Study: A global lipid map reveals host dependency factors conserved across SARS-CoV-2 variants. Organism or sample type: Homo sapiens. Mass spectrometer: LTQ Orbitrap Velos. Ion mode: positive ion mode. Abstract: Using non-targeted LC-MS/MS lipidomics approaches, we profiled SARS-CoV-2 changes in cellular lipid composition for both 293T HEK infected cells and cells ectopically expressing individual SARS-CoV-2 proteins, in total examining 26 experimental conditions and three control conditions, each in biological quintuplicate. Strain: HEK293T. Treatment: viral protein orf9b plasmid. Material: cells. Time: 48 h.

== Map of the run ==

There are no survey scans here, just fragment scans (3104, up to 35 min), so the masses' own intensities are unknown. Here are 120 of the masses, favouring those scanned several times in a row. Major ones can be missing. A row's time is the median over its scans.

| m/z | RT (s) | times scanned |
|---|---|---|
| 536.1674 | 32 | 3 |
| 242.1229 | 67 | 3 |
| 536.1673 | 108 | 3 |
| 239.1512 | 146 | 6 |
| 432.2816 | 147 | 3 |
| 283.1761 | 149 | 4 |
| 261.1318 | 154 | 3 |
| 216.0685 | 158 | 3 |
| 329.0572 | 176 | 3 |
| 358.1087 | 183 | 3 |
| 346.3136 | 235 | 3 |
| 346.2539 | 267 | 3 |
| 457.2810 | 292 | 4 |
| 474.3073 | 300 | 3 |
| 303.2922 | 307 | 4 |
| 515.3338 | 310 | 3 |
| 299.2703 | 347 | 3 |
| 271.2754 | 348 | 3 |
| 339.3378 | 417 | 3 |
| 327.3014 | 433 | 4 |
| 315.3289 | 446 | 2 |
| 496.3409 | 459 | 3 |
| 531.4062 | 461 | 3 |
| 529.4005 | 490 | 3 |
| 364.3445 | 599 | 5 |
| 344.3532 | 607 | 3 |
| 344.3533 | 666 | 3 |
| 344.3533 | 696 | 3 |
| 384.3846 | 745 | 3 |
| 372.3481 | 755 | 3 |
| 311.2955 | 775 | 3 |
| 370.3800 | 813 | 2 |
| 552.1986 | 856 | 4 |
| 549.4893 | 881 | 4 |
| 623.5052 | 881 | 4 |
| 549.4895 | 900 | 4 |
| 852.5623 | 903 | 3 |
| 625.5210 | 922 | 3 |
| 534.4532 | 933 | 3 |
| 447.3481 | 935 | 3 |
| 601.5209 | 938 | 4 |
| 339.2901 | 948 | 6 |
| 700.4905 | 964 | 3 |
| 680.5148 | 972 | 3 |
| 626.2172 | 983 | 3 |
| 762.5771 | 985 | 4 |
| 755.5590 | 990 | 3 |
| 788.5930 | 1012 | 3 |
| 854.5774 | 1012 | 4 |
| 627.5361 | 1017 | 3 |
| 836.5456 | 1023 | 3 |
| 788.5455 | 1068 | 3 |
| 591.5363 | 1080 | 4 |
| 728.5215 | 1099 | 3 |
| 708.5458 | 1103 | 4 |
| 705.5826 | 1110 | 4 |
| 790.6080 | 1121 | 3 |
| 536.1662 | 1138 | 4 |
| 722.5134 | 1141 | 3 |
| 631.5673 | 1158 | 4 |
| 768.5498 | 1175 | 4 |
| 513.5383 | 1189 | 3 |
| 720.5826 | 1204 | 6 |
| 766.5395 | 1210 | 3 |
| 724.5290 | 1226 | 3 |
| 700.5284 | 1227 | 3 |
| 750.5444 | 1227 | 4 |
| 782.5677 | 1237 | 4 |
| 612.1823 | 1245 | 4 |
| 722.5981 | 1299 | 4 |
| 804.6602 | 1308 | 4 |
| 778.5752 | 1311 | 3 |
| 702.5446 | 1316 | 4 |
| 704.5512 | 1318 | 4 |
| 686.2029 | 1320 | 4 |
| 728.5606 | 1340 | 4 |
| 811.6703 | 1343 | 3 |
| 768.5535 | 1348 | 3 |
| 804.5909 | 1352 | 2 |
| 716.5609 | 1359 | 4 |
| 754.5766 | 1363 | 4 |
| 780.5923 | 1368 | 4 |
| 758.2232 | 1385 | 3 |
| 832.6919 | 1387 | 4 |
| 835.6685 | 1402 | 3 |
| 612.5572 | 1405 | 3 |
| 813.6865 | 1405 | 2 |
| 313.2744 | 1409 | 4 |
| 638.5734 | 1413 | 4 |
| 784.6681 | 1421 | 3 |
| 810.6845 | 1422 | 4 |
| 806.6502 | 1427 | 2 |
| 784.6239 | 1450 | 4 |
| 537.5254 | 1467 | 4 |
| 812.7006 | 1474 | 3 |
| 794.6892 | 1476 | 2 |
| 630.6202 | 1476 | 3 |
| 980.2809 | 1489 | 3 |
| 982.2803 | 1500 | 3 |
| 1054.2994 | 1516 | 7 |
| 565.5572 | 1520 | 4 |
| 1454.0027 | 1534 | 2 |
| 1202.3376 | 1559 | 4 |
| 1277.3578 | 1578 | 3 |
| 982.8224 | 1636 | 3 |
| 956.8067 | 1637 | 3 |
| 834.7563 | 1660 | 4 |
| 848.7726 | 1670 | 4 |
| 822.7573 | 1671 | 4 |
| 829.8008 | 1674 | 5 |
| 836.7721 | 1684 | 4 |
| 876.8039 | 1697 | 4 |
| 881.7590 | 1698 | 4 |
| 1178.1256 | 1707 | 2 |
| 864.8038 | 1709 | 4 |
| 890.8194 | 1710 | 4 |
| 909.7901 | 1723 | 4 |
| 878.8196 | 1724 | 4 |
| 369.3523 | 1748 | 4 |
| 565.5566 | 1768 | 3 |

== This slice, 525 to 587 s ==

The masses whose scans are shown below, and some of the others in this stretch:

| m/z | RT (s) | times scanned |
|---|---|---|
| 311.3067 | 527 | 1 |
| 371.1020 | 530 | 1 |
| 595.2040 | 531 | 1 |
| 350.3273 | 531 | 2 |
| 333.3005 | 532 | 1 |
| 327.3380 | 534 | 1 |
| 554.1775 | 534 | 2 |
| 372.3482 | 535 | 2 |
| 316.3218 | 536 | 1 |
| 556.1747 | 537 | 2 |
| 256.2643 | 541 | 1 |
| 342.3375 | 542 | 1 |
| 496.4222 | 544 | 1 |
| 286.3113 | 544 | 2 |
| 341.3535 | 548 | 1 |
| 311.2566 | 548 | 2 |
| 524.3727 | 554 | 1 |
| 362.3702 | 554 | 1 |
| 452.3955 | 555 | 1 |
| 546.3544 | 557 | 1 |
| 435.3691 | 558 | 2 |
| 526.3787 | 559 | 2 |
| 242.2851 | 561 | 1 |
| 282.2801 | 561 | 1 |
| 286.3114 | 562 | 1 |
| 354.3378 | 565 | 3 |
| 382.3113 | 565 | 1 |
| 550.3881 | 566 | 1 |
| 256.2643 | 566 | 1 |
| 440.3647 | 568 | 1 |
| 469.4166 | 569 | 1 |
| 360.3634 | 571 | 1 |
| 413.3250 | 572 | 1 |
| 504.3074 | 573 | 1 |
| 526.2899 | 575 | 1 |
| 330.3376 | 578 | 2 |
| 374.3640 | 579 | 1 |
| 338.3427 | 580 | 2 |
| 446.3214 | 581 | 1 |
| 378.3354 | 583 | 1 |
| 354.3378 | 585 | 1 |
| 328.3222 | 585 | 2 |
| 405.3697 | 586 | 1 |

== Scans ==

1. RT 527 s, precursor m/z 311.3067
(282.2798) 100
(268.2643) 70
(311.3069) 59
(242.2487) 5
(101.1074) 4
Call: C19H39N2O+; most likely C19H38N2O as [M+H]+. No structure assigned.
Fragment ions:
  242.2487 C15H32NO+ (C4H7N lost)
  268.2643 C17H34NO+ (C2H5N lost)
  282.2798 C18H36NO+ (CH3N lost)
  311.3069 C19H39N2O+ precursor

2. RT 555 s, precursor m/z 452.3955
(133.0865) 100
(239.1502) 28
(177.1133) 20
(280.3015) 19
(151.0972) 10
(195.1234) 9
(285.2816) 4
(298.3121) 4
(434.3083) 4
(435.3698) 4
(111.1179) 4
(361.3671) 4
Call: Tentatively CCCCCCCCCCCCCCOCCOCCOCCOCCOCCO or a related isomer (C24H50O6, [M+NH4]+).
Fragment ions:
  151.0972 C6H15O4+
  195.1234 C8H19O5+
  239.1502 C10H23O6+

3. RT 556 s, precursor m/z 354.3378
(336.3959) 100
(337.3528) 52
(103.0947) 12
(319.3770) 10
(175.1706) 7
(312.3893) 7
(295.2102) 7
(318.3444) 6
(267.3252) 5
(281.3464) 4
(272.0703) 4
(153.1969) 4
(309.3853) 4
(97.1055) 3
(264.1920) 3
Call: Tentative composition C22H44NO2+. Much of the strong signal is not assigned to this ion.

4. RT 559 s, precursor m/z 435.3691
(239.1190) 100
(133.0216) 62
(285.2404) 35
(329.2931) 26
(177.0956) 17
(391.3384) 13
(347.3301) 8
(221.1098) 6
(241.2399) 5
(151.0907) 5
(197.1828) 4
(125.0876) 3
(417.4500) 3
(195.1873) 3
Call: Appears at about the same time as scan 2, and together they fit one molecule, C24H50O6, as [M+NH4]+ there and [M+H]+ here. The ion is then C24H51O6+.

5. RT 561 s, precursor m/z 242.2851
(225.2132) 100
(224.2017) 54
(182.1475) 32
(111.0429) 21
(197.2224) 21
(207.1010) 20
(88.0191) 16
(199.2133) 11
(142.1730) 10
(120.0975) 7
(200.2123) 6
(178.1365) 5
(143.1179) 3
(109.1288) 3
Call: Tentative composition C16H36N+. Much of the strong signal is not assigned to this ion.

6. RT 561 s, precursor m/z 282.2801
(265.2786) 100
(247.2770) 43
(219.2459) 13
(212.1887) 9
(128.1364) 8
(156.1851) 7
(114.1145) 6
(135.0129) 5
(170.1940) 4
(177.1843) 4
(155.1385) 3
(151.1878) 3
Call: Tentative composition C18H36NO+.

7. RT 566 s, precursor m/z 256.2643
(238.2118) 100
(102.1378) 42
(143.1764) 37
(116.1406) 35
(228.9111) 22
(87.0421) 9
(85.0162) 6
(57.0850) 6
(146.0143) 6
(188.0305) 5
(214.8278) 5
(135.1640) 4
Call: Tentative composition C16H34NO+. Much of the strong signal is not assigned to this ion.

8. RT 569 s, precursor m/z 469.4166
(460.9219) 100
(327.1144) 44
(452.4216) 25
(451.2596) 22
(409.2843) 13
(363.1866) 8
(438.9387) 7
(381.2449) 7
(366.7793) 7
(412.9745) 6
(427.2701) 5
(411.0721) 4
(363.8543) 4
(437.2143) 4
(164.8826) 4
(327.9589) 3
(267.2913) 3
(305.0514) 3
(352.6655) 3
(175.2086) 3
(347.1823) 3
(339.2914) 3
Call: The ion is C31H53N2O+. This scan alone may not settle the call. Much of the strong signal is not assigned to this ion.

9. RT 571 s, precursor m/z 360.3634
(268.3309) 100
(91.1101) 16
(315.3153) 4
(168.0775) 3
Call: Tentative composition C25H46N+. This scan alone may not settle the call. Much of the strong signal is not assigned to this ion.

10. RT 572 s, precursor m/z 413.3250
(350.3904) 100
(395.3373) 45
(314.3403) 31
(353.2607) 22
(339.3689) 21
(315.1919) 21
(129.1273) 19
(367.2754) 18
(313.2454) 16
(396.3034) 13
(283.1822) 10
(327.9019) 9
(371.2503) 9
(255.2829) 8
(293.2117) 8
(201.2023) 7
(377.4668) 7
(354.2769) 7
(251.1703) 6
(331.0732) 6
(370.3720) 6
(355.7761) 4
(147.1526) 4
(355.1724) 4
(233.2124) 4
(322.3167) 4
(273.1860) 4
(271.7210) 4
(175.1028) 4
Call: The ion is C22H46NaO5+. Another ion of the same compound would help confirm this. Much of the strong signal is not assigned to this ion.

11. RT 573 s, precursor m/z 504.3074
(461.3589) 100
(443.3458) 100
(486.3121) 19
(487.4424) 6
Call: Tentative composition C23H48NNaO7P+. This scan alone may not settle the call. Much of the strong signal is not assigned to this ion.

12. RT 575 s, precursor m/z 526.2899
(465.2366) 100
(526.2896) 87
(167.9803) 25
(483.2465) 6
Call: Candidate ion formulas, none certain: C27H41N3NaO6+ 0.18. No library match.

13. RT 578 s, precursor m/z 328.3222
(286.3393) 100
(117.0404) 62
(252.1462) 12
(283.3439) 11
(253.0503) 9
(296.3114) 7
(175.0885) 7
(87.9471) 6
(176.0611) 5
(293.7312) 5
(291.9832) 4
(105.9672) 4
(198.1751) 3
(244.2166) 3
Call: Tentative composition C20H42NO2+. Much of the strong signal is not assigned to this ion.

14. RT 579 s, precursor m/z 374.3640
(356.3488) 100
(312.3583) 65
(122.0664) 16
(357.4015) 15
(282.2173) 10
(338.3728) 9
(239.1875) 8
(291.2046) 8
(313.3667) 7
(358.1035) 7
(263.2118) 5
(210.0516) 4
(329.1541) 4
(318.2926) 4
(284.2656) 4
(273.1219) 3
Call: Tentative composition C22H48NO3+. This scan alone may not settle the call.

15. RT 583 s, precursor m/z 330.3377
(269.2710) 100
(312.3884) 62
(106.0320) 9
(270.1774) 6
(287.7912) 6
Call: Tentative composition C20H44NO2+.

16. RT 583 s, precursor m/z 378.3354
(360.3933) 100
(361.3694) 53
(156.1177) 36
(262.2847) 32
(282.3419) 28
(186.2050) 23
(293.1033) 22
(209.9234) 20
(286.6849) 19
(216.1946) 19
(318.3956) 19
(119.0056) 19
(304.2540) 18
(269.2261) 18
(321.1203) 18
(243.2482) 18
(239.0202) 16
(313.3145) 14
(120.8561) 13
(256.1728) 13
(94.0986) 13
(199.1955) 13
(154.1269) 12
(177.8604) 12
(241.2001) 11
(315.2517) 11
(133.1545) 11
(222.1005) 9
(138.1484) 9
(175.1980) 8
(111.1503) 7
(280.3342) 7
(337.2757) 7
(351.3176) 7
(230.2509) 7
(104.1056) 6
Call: The ion is C22H45NNaO2+. Another ion of the same compound would help confirm this. Much of the strong signal is not assigned to this ion.

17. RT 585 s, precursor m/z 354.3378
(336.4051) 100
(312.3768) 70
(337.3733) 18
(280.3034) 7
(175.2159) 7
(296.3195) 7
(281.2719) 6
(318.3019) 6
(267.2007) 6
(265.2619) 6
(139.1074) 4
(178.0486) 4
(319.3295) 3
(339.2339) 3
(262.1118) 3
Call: Tentative composition C22H44NO2+. Much of the strong signal is not assigned to this ion.

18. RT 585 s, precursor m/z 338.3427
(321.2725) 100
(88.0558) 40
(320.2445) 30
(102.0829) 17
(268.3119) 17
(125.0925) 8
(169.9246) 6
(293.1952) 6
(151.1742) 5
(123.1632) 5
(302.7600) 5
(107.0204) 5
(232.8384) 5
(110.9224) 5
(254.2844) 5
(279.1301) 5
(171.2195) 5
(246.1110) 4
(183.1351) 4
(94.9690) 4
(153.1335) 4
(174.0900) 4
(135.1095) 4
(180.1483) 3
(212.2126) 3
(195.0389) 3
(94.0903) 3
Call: Tentative composition C22H44NO+. This scan alone may not settle the call. Much of the strong signal is not assigned to this ion.

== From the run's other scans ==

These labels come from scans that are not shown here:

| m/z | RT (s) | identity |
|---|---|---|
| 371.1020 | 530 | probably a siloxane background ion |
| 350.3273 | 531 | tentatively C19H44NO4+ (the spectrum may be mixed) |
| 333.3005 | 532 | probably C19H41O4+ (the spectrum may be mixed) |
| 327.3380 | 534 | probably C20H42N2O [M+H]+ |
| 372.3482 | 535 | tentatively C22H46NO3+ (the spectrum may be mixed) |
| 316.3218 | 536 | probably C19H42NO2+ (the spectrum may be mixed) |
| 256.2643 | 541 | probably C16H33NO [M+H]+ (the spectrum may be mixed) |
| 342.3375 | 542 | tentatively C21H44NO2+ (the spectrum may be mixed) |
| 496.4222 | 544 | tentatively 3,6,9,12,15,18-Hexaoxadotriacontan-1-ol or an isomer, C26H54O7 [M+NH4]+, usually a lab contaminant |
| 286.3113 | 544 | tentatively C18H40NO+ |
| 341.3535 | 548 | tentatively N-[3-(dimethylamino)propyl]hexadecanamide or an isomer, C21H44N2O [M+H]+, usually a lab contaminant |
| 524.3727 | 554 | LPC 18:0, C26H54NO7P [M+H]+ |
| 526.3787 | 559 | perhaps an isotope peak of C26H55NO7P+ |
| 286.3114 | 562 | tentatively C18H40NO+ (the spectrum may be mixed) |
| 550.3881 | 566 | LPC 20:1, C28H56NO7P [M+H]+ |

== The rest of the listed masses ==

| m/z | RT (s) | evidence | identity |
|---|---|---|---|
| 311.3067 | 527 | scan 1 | probably C19H38N2O [M+H]+ |
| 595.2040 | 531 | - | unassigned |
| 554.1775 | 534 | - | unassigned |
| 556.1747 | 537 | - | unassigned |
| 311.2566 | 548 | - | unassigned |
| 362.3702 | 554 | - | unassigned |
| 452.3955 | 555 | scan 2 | tentatively CCCCCCCCCCCCCCOCCOCCOCCOCCOCCO or an isomer, C24H50O6 [M+NH4]+, usually a lab contaminant |
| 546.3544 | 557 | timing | probably [M+Na]+ of the molecule that gives 524.3727 (LPC 18:0) |
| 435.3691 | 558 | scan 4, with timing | probably [M+H]+ of the molecule that gives 452.3955 (tentatively CCCCCCCCCCCCCCOCCOCCOCCOCCOCCO or an isomer), usually a lab contaminant |
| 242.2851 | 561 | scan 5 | tentatively C16H36N+ (the spectrum may be mixed) |
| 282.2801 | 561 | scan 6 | tentatively C18H36NO+ |
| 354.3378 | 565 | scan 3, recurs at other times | tentatively C22H44NO2+ (the spectrum may be mixed) (perhaps background, or a peak's tail) |
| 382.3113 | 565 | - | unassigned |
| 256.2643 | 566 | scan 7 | tentatively C16H34NO+ (the spectrum may be mixed) |
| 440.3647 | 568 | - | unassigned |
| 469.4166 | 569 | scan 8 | probably C31H53N2O+ (the spectrum may be mixed) |
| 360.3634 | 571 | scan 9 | tentatively C25H46N+ (the spectrum may be mixed) |
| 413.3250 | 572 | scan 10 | probably C22H46NaO5+ (the spectrum may be mixed) |
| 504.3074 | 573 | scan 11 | tentatively C23H48NNaO7P+ (the spectrum may be mixed) |
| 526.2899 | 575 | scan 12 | unassigned |
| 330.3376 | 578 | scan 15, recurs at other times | tentatively C20H44NO2+ (perhaps background, or a peak's tail) |
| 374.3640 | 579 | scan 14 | tentatively C22H48NO3+ |
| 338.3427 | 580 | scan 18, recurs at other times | tentatively C22H44NO+ (the spectrum may be mixed) (perhaps background, or a peak's tail) |
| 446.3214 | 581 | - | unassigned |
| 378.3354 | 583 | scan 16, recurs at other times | probably C22H45NNaO2+ (the spectrum may be mixed) (perhaps background, or a peak's tail) |
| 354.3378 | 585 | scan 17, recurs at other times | tentatively C22H44NO2+ (the spectrum may be mixed) (perhaps background, or a peak's tail) |
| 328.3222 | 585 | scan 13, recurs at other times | tentatively C20H42NO2+ (the spectrum may be mixed) (perhaps background, or a peak's tail) |
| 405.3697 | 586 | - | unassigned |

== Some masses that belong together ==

- At 554 s, 2 masses probably come from one molecule, LPC 18:0 (C26H54NO7P): 524.3727 [M+H]+ and 546.3544 [M+Na]+.
- At 555 s, 2 masses probably come from one molecule, tentatively CCCCCCCCCCCCCCOCCOCCOCCOCCOCCO or an isomer (C24H50O6), usually a lab contaminant: 452.3955 [M+NH4]+ and 435.3691 [M+H]+.